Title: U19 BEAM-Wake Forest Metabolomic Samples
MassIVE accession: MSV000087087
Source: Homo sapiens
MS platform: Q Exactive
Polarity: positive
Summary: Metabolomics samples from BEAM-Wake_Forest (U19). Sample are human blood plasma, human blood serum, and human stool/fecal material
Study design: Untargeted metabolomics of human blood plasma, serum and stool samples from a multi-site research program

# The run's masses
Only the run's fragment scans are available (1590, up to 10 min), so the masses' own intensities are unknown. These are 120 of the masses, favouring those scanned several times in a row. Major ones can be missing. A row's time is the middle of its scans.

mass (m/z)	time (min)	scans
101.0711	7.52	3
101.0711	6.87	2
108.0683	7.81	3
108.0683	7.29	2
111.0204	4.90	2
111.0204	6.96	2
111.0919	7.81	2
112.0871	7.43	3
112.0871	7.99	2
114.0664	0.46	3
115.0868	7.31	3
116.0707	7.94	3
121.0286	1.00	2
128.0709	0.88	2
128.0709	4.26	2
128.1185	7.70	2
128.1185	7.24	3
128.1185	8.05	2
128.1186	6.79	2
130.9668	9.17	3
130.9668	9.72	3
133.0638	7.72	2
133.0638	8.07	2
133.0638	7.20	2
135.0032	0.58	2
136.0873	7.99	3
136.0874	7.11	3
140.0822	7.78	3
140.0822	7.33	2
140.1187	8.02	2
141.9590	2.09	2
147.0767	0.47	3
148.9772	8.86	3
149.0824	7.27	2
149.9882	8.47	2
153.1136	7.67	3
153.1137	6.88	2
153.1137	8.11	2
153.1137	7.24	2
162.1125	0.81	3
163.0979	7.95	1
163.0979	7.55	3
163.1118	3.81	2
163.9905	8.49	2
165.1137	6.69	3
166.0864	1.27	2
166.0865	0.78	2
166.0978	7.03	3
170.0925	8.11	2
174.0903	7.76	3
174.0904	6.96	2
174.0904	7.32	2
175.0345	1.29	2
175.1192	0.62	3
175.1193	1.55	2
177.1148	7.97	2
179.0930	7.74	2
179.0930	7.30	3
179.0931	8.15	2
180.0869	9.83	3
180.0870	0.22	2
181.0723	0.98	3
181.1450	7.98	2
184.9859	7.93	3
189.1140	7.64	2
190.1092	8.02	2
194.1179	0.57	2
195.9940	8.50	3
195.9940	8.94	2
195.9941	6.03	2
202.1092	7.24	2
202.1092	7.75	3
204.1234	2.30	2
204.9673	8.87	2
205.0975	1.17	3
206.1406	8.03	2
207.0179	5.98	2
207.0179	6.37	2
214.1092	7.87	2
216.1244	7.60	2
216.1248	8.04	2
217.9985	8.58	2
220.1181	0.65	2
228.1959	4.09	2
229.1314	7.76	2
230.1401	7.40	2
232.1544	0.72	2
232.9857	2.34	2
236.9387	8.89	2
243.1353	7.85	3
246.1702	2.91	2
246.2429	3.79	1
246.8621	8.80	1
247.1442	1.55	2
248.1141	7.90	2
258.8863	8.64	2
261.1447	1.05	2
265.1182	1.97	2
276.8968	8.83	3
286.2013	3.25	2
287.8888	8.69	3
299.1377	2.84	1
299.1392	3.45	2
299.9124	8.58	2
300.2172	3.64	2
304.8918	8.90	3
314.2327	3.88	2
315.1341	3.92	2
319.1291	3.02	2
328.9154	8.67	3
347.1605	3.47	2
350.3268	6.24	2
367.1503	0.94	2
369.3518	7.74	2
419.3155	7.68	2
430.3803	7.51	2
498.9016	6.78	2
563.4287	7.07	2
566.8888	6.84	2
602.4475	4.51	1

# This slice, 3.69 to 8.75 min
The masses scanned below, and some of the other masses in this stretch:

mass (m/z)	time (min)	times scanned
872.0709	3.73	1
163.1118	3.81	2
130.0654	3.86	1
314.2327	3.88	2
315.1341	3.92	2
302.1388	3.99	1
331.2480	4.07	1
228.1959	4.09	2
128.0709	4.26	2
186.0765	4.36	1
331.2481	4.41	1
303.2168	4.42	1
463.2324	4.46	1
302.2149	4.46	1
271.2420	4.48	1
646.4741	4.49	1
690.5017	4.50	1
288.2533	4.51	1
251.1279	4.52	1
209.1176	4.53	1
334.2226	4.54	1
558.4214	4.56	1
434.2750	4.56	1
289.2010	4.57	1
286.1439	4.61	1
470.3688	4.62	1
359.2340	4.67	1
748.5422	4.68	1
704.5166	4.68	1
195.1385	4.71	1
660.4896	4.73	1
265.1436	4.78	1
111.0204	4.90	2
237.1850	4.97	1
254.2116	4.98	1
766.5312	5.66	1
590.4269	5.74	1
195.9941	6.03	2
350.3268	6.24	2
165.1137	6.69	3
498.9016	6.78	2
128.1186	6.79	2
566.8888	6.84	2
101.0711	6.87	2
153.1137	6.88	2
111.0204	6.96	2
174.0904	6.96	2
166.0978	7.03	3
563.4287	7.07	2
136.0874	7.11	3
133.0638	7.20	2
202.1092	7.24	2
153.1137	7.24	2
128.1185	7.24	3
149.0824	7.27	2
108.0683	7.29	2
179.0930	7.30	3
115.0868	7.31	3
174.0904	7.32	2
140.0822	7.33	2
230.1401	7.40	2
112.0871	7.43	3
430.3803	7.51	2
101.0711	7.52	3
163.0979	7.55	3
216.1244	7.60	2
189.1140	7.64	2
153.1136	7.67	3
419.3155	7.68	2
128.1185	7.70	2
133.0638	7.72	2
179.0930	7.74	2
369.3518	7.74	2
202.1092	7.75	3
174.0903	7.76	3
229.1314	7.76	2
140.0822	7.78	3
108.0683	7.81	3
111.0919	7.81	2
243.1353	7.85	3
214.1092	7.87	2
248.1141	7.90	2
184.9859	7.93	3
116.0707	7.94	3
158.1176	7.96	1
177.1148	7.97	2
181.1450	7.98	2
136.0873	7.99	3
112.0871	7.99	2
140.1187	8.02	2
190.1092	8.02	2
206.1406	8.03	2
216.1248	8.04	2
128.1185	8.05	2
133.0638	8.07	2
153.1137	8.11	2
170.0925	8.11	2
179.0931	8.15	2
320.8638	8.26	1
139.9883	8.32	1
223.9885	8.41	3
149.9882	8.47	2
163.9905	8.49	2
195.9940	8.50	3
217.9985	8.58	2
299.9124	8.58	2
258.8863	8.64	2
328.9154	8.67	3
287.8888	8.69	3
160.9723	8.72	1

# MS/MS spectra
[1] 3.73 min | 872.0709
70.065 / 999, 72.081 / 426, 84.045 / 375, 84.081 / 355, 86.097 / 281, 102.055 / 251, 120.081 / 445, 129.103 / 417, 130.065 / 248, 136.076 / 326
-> Fragments with one fitting formula: 136.076 C8H10NO+, 130.065 C9H8N+, 129.103 C6H13N2O+, 120.081 C8H10N+, 102.055 C4H8NO2+, 86.097 C5H12N+, 84.081 C5H10N+, 84.045 C4H6NO+, 72.081 C4H10N+, 70.065 C4H8N+. Commonly read as 136.076 (tyrosine immonium), 130.065 (indole methylene), 120.081 (phenylalanine immonium), though other structures fit.

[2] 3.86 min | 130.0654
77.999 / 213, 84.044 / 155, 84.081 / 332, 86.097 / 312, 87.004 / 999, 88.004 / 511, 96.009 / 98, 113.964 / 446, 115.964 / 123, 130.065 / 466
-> Ion formula C9H8N+; adduct and structure open. May be an in-source fragment. Some main peaks are unassigned, so the spectrum may be mixed.

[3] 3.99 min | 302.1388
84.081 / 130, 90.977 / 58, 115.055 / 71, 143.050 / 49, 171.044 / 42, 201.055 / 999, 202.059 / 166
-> Likely formula C17H19NO4 ([M+H]+, ion C17H20NO4+). Confidence 0.94. Likely class: Benzodioxoles.
Candidates for C17H19NO4 [M+H]+, with the chance of each: O=C(C=CC=Cc1ccc2c(c1)OCO2)N1CCCC(O)C1 27% | O=C(C=CC=Cc1ccc2c(c1)OCO2)N1CCC(O)CC1 24% | other 49%
Peak assignments: m/z 201.055 C12H9O3+ loss of C5H11NO | m/z 171.044 C11H7O2+ loss of C6H13NO2 | m/z 143.050 C10H7O+ loss of C7H13NO3 | m/z 115.055 C9H7+ loss of C8H13NO4 | m/z 84.081 C5H10N+

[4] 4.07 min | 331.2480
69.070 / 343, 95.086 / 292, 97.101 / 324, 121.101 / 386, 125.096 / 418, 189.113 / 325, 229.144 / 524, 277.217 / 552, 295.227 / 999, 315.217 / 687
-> Best ion formula, uncertain: C18H35O5+. Confidence 0.86.
Peak assignments: m/z 315.217 C17H31O5+ loss of CH4 | m/z 295.227 C18H31O3+ loss of 2 H2O | m/z 277.217 C18H29O2+ loss of 3 H2O | m/z 229.144 C12H21O4+ loss of C6H14O | m/z 189.113 C9H17O4+ loss of C9H18O | m/z 125.096 C8H13O+ | m/z 121.101 C9H13+ | m/z 97.101 C7H13+ | m/z 95.086 C7H11+ | m/z 69.070 C5H9+

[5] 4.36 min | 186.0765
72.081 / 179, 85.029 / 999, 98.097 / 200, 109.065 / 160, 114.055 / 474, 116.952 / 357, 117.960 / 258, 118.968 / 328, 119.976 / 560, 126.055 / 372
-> Best ion formula, uncertain: C8H12NO4+. This spectrum alone may not be enough to confirm it.

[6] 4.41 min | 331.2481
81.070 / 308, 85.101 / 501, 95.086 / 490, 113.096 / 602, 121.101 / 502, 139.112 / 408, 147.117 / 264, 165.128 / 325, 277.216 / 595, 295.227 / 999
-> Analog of FA 18:1;O2; mass difference +15.9949, +O. So [M+H]+ of C18H34O5. The link is tentative.
Peak assignments: m/z 295.227 C18H31O3+ loss of 2 H2O | m/z 277.216 C18H29O2+ loss of 3 H2O | m/z 165.128 C11H17O+ | m/z 147.117 C11H15+ | m/z 139.112 C9H15O+ loss of C9H20O4 | m/z 121.101 C9H13+ | m/z 113.096 C7H13O+ | m/z 95.086 C7H11+ | m/z 85.101 C6H13+ | m/z 81.070 C6H9+

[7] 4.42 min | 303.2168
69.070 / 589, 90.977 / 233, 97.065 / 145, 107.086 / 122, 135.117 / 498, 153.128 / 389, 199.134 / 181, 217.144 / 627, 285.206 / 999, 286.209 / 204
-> Likely formula C16H30O5 ([M+H]+, ion C16H31O5+). Confidence 0.99.
Candidates for C16H30O5 [M+H]+, with the chance of each: CC(C)(CO)COC(=O)CCCCCCCCCC(=O)O (in silico) 18% | other 82%
Peak assignments: m/z 285.206 C16H29O4+ loss of H2O | m/z 217.144 C11H21O4+ loss of C5H10O | m/z 199.134 C11H19O3+ loss of C5H12O2 | m/z 153.128 C10H17O+ loss of C6H14O4 | m/z 135.117 C10H15+ | m/z 107.086 C8H11+ | m/z 97.065 C6H9O+ | m/z 69.070 C5H9+

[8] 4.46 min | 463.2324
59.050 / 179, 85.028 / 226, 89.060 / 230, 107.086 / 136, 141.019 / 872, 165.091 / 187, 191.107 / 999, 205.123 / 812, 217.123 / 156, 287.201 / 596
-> Ion formula C25H35O8+; adduct and structure open. Confidence 0.98.
Peak assignments: m/z 287.201 C19H27O2+ loss of C6H8O6 | m/z 217.123 C14H17O2+ | m/z 205.123 C13H17O2+ | m/z 191.107 C12H15O2+ | m/z 165.091 C10H13O2+ | m/z 141.019 C6H5O4+ | m/z 107.086 C8H11+ | m/z 89.060 C4H9O2+ | m/z 85.028 C4H5O2+ | m/z 59.050 C3H7O+

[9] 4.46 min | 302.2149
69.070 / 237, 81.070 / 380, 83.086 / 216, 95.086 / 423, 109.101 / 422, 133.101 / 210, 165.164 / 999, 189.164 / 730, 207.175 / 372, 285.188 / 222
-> Best ion formula, uncertain: C16H32NO2S+. Confidence 0.81.
Peak assignments: m/z 285.188 C16H29O2S+ loss of NH3 | m/z 207.175 C14H23O+ | m/z 189.164 C14H21+ | m/z 165.164 C12H21+ loss of C4H11NO2S | m/z 133.101 C10H13+ | m/z 109.101 C8H13+ loss of C8H19NO2S | m/z 95.086 C7H11+ | m/z 83.086 C6H11+ | m/z 81.070 C6H9+ | m/z 69.070 C5H9+

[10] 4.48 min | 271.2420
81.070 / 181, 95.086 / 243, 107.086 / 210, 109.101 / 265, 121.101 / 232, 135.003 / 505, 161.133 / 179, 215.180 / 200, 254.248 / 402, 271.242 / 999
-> Ion formula C20H31+; adduct and structure open. Confidence 1.00.
Peak assignments: m/z 271.242 C20H31+ precursor | m/z 215.180 C16H23+ loss of C4H8 | m/z 161.133 C12H17+ loss of C8H14 | m/z 121.101 C9H13+ loss of C11H18 | m/z 109.101 C8H13+ loss of C12H18 | m/z 107.086 C8H11+ loss of C12H20 | m/z 95.086 C7H11+ loss of C13H20 | m/z 81.070 C6H9+ loss of C14H22

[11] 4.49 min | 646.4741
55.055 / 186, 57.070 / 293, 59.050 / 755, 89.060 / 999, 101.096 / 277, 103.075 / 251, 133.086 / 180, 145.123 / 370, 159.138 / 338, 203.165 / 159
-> Likely formula C31H64O12 ([M+NH4]+, ion C31H68NO12+). Confidence 1.00. Likely class: Organooxygen compounds.
Peak assignments: m/z 203.165 C11H23O3+ | m/z 159.138 C9H19O2+ | m/z 145.123 C8H17O2+ | m/z 133.086 C6H13O3+ | m/z 103.075 C5H11O2+ | m/z 101.096 C6H13O+ | m/z 89.060 C4H9O2+ | m/z 59.050 C3H7O+ | m/z 57.070 C4H9+ | m/z 55.055 C4H7+

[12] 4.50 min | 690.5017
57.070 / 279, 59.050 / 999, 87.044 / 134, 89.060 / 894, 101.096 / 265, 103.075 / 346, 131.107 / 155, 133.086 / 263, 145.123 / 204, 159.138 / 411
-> Likely formula C33H68O13 ([M+NH4]+, ion C33H72NO13+). Confidence 0.98. Likely class: Organooxygen compounds.
Peak assignments: m/z 159.138 C9H19O2+ | m/z 145.123 C8H17O2+ | m/z 133.086 C6H13O3+ | m/z 131.107 C7H15O2+ | m/z 103.075 C5H11O2+ | m/z 101.096 C6H13O+ | m/z 89.060 C4H9O2+ | m/z 87.044 C4H7O2+ | m/z 59.050 C3H7O+ | m/z 57.070 C4H9+

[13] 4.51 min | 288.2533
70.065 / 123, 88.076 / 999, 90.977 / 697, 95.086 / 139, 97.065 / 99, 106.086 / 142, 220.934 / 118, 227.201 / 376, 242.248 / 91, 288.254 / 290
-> Lauryl diethanolamide, CCCCCCCCCCCC(=O)N(CCO)CCO or a close isomer (C16H33NO3, [M+H]+). Confidence 0.91.
Peak assignments: m/z 288.254 C16H34NO3+ precursor | m/z 242.248 C15H32NO+ loss of CH2O2 | m/z 227.201 C14H27O2+ loss of C2H7NO | m/z 106.086 C4H12NO2+ loss of C12H22O | m/z 97.065 C6H9O+ | m/z 95.086 C7H11+ | m/z 88.076 C4H10NO+ | m/z 70.065 C4H8N+

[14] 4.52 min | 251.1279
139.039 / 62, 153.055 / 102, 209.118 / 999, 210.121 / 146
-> Ion formula C14H19O4+; adduct and structure open. Confidence 1.00.
Candidates, with the chance of each: CCCCCc1oc(CCC(=O)O)c(C(=O)O)c1C as [M+H-H2O]+ 12% | (7-methoxy-2,2-dimethyl-3,4-dihydrochromen-6-yl) acetate, COc1cc2c(cc1OC(C)=O)CCC(C)(C)O2 as [M+H]+ 10% | other 78%
Peak assignments: m/z 209.118 C12H17O3+ loss of C2H2O | m/z 153.055 C8H9O3+ loss of C6H10O | m/z 139.039 C7H7O3+ loss of C7H12O

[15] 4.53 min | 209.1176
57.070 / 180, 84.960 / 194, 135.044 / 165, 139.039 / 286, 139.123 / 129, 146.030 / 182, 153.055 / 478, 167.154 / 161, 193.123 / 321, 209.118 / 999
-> Ion formula C12H17O3+; adduct and structure open. Confidence 0.98.
Peak assignments: m/z 209.118 C12H17O3+ precursor | m/z 153.055 C8H9O3+ loss of C4H8 | m/z 139.039 C7H7O3+ loss of C5H10 | m/z 135.044 C8H7O2+ loss of C4H10O | m/z 57.070 C4H9+ loss of C8H8O3

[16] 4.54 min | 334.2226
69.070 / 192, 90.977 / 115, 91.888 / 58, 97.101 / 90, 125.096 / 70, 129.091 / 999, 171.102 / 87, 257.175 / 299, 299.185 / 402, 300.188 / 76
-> Likely formula C16H28O6 ([M+NH4]+, ion C16H32NO6+). Confidence 0.97.
Candidates for C16H28O6 [M+NH4]+, with the chance of each: CC(=O)OCC(C)(C)COC(=O)CCCCCCCC(=O)O (in silico) 20% | other 80%
Peak assignments: m/z 299.185 C16H27O5+ loss of H2O + NH3 | m/z 257.175 C14H25O4+ loss of C2H7NO2 | m/z 171.102 C9H15O3+ loss of C7H17NO3 | m/z 129.091 C7H13O2+ | m/z 125.096 C8H13O+ | m/z 97.101 C7H13+ | m/z 69.070 C5H9+

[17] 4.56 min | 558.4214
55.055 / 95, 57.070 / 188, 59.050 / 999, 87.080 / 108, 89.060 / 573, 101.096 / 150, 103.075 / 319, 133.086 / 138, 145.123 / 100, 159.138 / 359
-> Likely formula C27H56O10 ([M+NH4]+, ion C27H60NO10+). Confidence 0.97. Likely class: Organooxygen compounds.
Peak assignments: m/z 159.138 C9H19O2+ | m/z 145.123 C8H17O2+ | m/z 133.086 C6H13O3+ | m/z 103.075 C5H11O2+ | m/z 101.096 C6H13O+ | m/z 89.060 C4H9O2+ | m/z 87.080 C5H11O+ | m/z 59.050 C3H7O+ | m/z 57.070 C4H9+ | m/z 55.055 C4H7+

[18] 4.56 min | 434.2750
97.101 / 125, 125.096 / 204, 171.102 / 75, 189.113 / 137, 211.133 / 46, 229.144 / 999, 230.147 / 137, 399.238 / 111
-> Likely formula C21H36O8 ([M+NH4]+, ion C21H40NO8+). Confidence 0.99.
Candidates for C21H36O8 [M+NH4]+, with the chance of each: 9-[2-(8-carboxyoctanoyloxy)propoxy]-9-oxononanoic acid, CC(COC(=O)CCCCCCCC(=O)O)OC(=O)CCCCCCCC(=O)O 49% | O=C(O)CCCCCCCC(=O)OCCCOC(=O)CCCCCCCC(=O)O (in silico) 5% | other 46%
Peak assignments: m/z 399.238 C21H35O7+ loss of H2O + NH3 | m/z 229.144 C12H21O4+ | m/z 211.133 C12H19O3+ | m/z 189.113 C9H17O4+ | m/z 171.102 C9H15O3+ | m/z 125.096 C8H13O+ | m/z 97.101 C7H13+

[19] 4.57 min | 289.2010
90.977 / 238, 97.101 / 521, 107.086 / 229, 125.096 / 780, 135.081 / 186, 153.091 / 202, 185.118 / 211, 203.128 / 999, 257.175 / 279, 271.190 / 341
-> Likely formula C15H28O5 ([M+H]+, ion C15H29O5+). Confidence 1.00. Likely class: Fatty Acyls.
Candidates for C15H28O5 [M+H]+, with the chance of each: COC(=O)CCCCCCCC(=O)OCC(C)(C)CO (in silico) 11% | other 89%
Peak assignments: m/z 271.190 C15H27O4+ loss of H2O | m/z 257.175 C14H25O4+ loss of CH4O | m/z 203.128 C10H19O4+ loss of C5H10O | m/z 185.118 C10H17O3+ loss of C5H12O2 | m/z 153.091 C9H13O2+ | m/z 135.081 C9H11O+ | m/z 125.096 C8H13O+ loss of C7H16O4 | m/z 107.086 C8H11+ | m/z 97.101 C7H13+ loss of C8H16O5

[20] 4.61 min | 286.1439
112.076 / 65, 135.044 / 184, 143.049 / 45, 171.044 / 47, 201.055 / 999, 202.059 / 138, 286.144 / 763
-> Piperine, C17H19NO3, [M+H]+, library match (level 2). SMILES O=C(C=CC=Cc1ccc2c(c1)OCO2)N1CCCCC1.
Peak assignments: m/z 286.144 C17H20NO3+ precursor | m/z 201.055 C12H9O3+ (piece *C(=O)C=CC=Cc1ccc2c(c1)OCO2) | m/z 171.044 C11H7O2+ loss of C6H13NO | m/z 143.049 C10H7O+ loss of C7H13NO2 | m/z 135.044 C8H7O2+ loss of C9H13NO | m/z 112.076 C6H10NO+ (piece *C(=O)N1CCCCC1)

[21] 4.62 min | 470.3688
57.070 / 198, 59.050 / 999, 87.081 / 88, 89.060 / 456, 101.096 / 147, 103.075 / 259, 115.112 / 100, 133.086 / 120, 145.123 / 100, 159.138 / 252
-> Likely formula C23H48O8 ([M+NH4]+, ion C23H52NO8+). Confidence 0.98.
Candidates for C23H48O8 [M+NH4]+, with the chance of each: CCCCOCCCOCCOCCOCCOCCOCCOCCOCCCC (in silico) 8% | CCCCCOCCOCCOCCOCCOCCOCCOCCOCCCC 4% | other 88%
Peak assignments: m/z 159.138 C9H19O2+ | m/z 145.123 C8H17O2+ | m/z 133.086 C6H13O3+ | m/z 115.112 C7H15O+ | m/z 103.075 C5H11O2+ | m/z 101.096 C6H13O+ | m/z 89.060 C4H9O2+ | m/z 87.081 C5H11O+ | m/z 59.050 C3H7O+ | m/z 57.070 C4H9+

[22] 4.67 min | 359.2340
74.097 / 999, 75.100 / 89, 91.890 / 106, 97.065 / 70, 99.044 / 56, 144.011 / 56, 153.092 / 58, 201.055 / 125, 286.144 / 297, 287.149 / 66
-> Likely formula C21H30N2O3 ([M+H]+, ion C21H31N2O3+). Confidence 0.77.
Peak assignments: m/z 286.144 C17H20NO3+ loss of C4H11N | m/z 201.055 C12H9O3+ loss of C9H22N2 | m/z 153.092 C9H13O2+ | m/z 99.044 C5H7O2+ | m/z 97.065 C6H9O+ | m/z 74.097 C4H12N+

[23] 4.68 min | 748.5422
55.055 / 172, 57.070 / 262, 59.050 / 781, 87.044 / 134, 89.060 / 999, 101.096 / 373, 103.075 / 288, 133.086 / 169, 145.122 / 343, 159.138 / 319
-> Likely formula C36H74O14 ([M+NH4]+, ion C36H78NO14+). Confidence 0.94.
Peak assignments: m/z 159.138 C9H19O2+ | m/z 145.122 C8H17O2+ | m/z 133.086 C6H13O3+ | m/z 103.075 C5H11O2+ | m/z 101.096 C6H13O+ | m/z 89.060 C4H9O2+ | m/z 87.044 C4H7O2+ | m/z 59.050 C3H7O+ | m/z 57.070 C4H9+ | m/z 55.055 C4H7+

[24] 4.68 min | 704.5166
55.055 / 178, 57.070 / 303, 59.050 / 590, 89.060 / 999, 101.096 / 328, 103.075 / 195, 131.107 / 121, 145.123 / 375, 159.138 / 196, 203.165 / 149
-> Likely formula C34H70O13 ([M+NH4]+, ion C34H74NO13+). Confidence 0.95. Likely class: Organooxygen compounds.
Peak assignments: m/z 203.165 C11H23O3+ | m/z 159.138 C9H19O2+ | m/z 145.123 C8H17O2+ | m/z 131.107 C7H15O2+ | m/z 103.075 C5H11O2+ | m/z 101.096 C6H13O+ | m/z 89.060 C4H9O2+ | m/z 59.050 C3H7O+ | m/z 57.070 C4H9+ | m/z 55.055 C4H7+

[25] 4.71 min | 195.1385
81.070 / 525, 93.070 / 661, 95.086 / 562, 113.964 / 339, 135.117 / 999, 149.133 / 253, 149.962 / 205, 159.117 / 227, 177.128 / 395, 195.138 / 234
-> Ion formula C12H19O2+; adduct and structure open. Confidence 1.00.
Peak assignments: m/z 195.138 C12H19O2+ precursor | m/z 177.128 C12H17O+ loss of H2O | m/z 159.117 C12H15+ loss of 2 H2O | m/z 149.133 C11H17+ loss of CH2O2 | m/z 135.117 C10H15+ loss of C2H4O2 | m/z 95.086 C7H11+ loss of C5H8O2 | m/z 93.070 C7H9+ loss of C5H10O2 | m/z 81.070 C6H9+ loss of C6H10O2

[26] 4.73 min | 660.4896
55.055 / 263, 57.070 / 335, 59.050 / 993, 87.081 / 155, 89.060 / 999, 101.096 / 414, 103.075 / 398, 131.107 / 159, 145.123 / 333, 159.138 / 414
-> Likely formula C32H66O12 ([M+NH4]+, ion C32H70NO12+). Confidence 0.98. Likely class: Organooxygen compounds.
Peak assignments: m/z 159.138 C9H19O2+ | m/z 145.123 C8H17O2+ | m/z 131.107 C7H15O2+ | m/z 103.075 C5H11O2+ | m/z 101.096 C6H13O+ | m/z 89.060 C4H9O2+ | m/z 87.081 C5H11O+ | m/z 59.050 C3H7O+ | m/z 57.070 C4H9+ | m/z 55.055 C4H7+

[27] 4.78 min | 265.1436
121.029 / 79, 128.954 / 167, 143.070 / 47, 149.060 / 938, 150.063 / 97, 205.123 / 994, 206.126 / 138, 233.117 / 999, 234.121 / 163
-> Likely formula C15H20O4 ([M+H]+, ion C15H21O4+). Confidence 0.98. Likely class: Organooxygen compounds.
Candidates for C15H20O4 [M+H]+, with the chance of each: methyl 6-(4-ethoxyphenyl)-6-oxohexanoate, CCOc1ccc(C(=O)CCCCC(=O)OC)cc1 44% | other 56%
Peak assignments: m/z 233.117 C14H17O3+ loss of CH4O | m/z 205.123 C13H17O2+ loss of C2H4O2 | m/z 149.060 C9H9O2+ loss of C6H12O2 | m/z 143.070 C7H11O3+ loss of C8H10O | m/z 121.029 C7H5O2+ loss of C8H16O2

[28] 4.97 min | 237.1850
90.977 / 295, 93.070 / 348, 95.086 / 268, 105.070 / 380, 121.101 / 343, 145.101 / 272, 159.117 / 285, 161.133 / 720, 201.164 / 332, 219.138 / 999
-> Likely formula C15H24O2 ([M+H]+, ion C15H25O2+). Confidence 0.91.
Peak assignments: m/z 201.164 C15H21+ loss of 2 H2O | m/z 161.133 C12H17+ loss of C3H8O2 | m/z 159.117 C12H15+ | m/z 121.101 C9H13+ loss of C6H12O2 | m/z 105.070 C8H9+ loss of C7H16O2 | m/z 95.086 C7H11+ loss of C8H14O2 | m/z 93.070 C7H9+ loss of C8H16O2

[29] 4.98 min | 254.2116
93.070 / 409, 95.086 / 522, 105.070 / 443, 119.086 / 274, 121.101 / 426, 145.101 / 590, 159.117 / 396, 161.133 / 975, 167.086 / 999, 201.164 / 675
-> Appears at about the same time as scan 28, and the two masses fit one molecule, C15H24O2, as [M+H]+ there and [M+NH4]+ here. So this ion is probably C15H28NO2+.
Peak assignments: m/z 201.164 C15H21+ loss of 2 H2O + NH3 | m/z 161.133 C12H17+ | m/z 159.117 C12H15+ | m/z 121.101 C9H13+ loss of C6H15NO2 | m/z 119.086 C9H11+ | m/z 105.070 C8H9+ | m/z 95.086 C7H11+ loss of C8H17NO2 | m/z 93.070 C7H9+ loss of C8H19NO2

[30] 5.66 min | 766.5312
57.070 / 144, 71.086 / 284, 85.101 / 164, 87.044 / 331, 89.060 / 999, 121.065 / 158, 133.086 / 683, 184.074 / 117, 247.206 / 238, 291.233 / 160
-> [M+NH4]+ of C39H72O13; a weak lead is CCCCCCCCCc1ccc(OCCOCCOCCOCCOCCOCCOCCOCCOCCOCCOCCOCCO)cc1 or something close to it. Confidence 0.52. Likely class: Phenol ethers.
Candidates for C39H72O13 [M+NH4]+, with the chance of each: CCCCCCCCCc1ccc(OCCOCCOCCOCCOCCOCCOCCOCCOCCOCCOCCOCCO)cc1 34% | CCCCCCC(C)(C)c1ccc(OCCOCCOCCOCCOCCOCCOCCOCCOCCOCCOCCOCCO)cc1 10% | CCC(C)CCC(CC)c1ccc(OCCOCCOCCOCCOCCOCCOCCOCCOCCOCCOCCOCCO)cc1 6% | CCCCC(CCCC)c1ccc(OCCOCCOCCOCCOCCOCCOCCOCCOCCOCCOCCOCCO)cc1 3% | other 47%
Peak assignments: m/z 291.233 C19H31O2+ | m/z 247.206 C17H27O+ | m/z 133.086 C6H13O3+ | m/z 121.065 C8H9O+ | m/z 89.060 C4H9O2+ | m/z 87.044 C4H7O2+ | m/z 85.101 C6H13+ | m/z 71.086 C5H11+ | m/z 57.070 C4H9+

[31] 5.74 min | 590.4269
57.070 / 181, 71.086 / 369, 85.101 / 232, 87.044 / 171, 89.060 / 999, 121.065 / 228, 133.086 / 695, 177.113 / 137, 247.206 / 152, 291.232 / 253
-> [M+NH4]+ of C31H56O9; a weak lead is CCCCCCCCCc1ccc(OCCOCCOCCOCCOCCOCCOCCOCCO)cc1 or something close to it. Confidence 0.53. Likely class: Phenol ethers.
Candidates for C31H56O9 [M+NH4]+, with the chance of each: CCCCCCCCCc1ccc(OCCOCCOCCOCCOCCOCCOCCOCCO)cc1 42% | CCCCCCC(C)(C)c1ccc(OCCOCCOCCOCCOCCOCCOCCOCCO)cc1 7% | CCC(C)CCC(CC)c1ccc(OCCOCCOCCOCCOCCOCCOCCOCCO)cc1 3% | other 48%
Peak assignments: m/z 291.232 C19H31O2+ | m/z 247.206 C17H27O+ | m/z 121.065 C8H9O+ | m/z 87.044 C4H7O2+ | m/z 85.101 C6H13+ | m/z 71.086 C5H11+ | m/z 57.070 C4H9+

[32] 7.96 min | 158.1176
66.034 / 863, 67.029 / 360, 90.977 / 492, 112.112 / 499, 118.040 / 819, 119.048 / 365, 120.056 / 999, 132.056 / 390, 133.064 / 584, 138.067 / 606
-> Likely formula C8H15NO2 ([M+H]+, ion C8H16NO2+). Some main peaks are unassigned, so the spectrum may be mixed.

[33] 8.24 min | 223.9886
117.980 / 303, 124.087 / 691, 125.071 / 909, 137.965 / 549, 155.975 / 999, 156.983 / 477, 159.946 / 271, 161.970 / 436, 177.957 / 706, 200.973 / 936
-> Likely inorganic or metal-containing ion. Confidence 0.80.

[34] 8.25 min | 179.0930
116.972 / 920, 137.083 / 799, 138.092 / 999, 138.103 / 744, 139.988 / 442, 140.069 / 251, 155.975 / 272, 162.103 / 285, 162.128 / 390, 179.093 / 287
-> Best ion formula, uncertain: C8H11N4O+. A better scan would help confirm this.

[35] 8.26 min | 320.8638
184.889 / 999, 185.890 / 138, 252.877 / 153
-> Likely inorganic or metal-containing ion. Confidence 0.80.

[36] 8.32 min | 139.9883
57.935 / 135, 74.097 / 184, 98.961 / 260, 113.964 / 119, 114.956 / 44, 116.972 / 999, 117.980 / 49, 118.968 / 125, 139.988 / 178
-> Likely inorganic or metal-containing ion. Confidence 0.80.

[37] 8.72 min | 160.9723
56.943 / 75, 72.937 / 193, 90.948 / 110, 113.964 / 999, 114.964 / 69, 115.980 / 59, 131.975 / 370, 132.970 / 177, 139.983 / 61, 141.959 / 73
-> Likely inorganic or metal-containing ion. Confidence 0.80.

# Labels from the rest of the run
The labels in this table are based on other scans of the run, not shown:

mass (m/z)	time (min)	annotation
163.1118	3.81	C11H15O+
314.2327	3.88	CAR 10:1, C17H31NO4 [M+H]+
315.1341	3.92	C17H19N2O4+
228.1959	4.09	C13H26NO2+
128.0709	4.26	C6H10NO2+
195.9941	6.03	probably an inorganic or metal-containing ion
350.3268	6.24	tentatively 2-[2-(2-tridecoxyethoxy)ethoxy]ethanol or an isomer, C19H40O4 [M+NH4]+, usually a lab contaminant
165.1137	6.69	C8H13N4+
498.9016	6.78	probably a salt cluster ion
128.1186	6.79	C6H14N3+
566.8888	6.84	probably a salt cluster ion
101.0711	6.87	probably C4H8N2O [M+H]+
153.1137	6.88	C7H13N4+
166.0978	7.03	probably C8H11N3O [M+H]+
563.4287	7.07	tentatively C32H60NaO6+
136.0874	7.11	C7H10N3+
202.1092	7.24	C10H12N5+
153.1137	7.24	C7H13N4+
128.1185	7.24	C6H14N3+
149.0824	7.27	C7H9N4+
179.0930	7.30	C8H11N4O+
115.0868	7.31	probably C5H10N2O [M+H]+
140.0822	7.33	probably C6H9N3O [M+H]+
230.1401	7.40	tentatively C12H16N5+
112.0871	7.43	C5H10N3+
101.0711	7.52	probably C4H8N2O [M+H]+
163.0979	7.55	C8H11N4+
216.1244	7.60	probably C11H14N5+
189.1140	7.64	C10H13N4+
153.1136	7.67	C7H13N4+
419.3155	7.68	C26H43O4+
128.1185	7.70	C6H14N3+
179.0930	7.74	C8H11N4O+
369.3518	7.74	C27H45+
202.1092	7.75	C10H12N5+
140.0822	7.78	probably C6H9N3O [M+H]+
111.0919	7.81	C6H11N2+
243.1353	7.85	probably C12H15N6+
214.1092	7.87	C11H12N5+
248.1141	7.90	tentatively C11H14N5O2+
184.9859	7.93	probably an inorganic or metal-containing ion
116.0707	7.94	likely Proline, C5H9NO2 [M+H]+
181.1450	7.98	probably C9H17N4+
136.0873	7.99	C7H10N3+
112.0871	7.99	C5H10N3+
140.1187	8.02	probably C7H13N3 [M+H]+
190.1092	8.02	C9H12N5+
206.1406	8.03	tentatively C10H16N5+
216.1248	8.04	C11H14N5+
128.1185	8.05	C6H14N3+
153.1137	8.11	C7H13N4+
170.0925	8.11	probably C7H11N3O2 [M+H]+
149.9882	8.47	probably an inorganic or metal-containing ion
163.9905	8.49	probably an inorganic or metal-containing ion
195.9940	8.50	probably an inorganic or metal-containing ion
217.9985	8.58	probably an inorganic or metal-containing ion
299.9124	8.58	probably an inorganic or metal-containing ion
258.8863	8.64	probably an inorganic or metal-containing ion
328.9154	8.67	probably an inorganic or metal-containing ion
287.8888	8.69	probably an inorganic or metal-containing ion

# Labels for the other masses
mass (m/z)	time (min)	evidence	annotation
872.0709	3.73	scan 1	not assigned
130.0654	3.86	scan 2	probably C9H8N+ (the spectrum may be mixed)
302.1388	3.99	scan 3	probably C17H19NO4 [M+H]+
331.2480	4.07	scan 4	tentatively C18H35O5+
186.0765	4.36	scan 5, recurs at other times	tentatively C8H12NO4+ (perhaps background, or a peak's tail)
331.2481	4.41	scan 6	probably C18H34O5 [M+H]+
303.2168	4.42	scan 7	probably C16H30O5 [M+H]+
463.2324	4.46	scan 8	C25H35O8+
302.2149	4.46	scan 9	tentatively C16H32NO2S+
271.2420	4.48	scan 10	C20H31+
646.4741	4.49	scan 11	probably C31H64O12 [M+NH4]+, in a PEG-type series, so probably a contaminant
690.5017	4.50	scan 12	probably C33H68O13 [M+NH4]+, in a PEG-type series, so probably a contaminant
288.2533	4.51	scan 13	Lauryl diethanolamide or an isomer, C16H33NO3 [M+H]+, usually a lab contaminant
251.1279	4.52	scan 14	C14H19O4+
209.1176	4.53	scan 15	C12H17O3+
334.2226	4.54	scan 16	probably C16H28O6 [M+NH4]+
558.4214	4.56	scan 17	probably C27H56O10 [M+NH4]+, in a PEG-type series, so probably a contaminant
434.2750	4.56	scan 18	probably C21H36O8 [M+NH4]+
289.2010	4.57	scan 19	probably C15H28O5 [M+H]+
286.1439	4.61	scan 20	putatively Piperine, C17H19NO3 [M+H]+
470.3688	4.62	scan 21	probably C23H48O8 [M+NH4]+, in a PEG-type series, so probably a contaminant
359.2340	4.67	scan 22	probably C21H30N2O3 [M+H]+
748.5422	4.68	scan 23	probably C36H74O14 [M+NH4]+
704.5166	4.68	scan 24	probably C34H70O13 [M+NH4]+
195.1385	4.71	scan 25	C12H19O2+
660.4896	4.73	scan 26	probably C32H66O12 [M+NH4]+
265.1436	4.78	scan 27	probably C15H20O4 [M+H]+
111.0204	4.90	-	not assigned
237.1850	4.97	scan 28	probably C15H24O2 [M+H]+
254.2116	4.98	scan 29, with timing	probably [M+NH4]+ of the molecule that gives 237.1850 (C15H24O2)
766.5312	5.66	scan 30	tentatively CCCCCCCCCc1ccc(OCCOCCOCCOCCOCCOCCOCCOCCOCCOCCOCCOCCO)cc1 or an isomer, C39H72O13 [M+NH4]+, usually a lab contaminant
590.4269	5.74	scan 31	tentatively CCCCCCCCCc1ccc(OCCOCCOCCOCCOCCOCCOCCOCCO)cc1 or an isomer, C31H56O9 [M+NH4]+, usually a lab contaminant
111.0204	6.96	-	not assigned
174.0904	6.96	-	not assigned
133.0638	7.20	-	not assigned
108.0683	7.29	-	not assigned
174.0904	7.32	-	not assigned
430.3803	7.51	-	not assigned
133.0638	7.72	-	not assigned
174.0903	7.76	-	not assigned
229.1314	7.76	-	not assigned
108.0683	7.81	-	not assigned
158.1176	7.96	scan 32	probably C8H15NO2 [M+H]+ (the spectrum may be mixed)
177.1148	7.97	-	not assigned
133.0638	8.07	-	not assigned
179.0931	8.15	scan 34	tentatively C8H11N4O+
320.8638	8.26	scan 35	probably an inorganic or metal-containing ion
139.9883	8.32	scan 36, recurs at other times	probably an inorganic or metal-containing ion (perhaps background, or a peak's tail)
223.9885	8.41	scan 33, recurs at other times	probably an inorganic or metal-containing ion (perhaps background, or a peak's tail)
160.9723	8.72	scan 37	probably an inorganic or metal-containing ion

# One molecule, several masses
- At 4.97 min, 2 masses probably come from one molecule, C15H24O2: 237.1850 [M+H]+ and 254.2116 [M+NH4]+.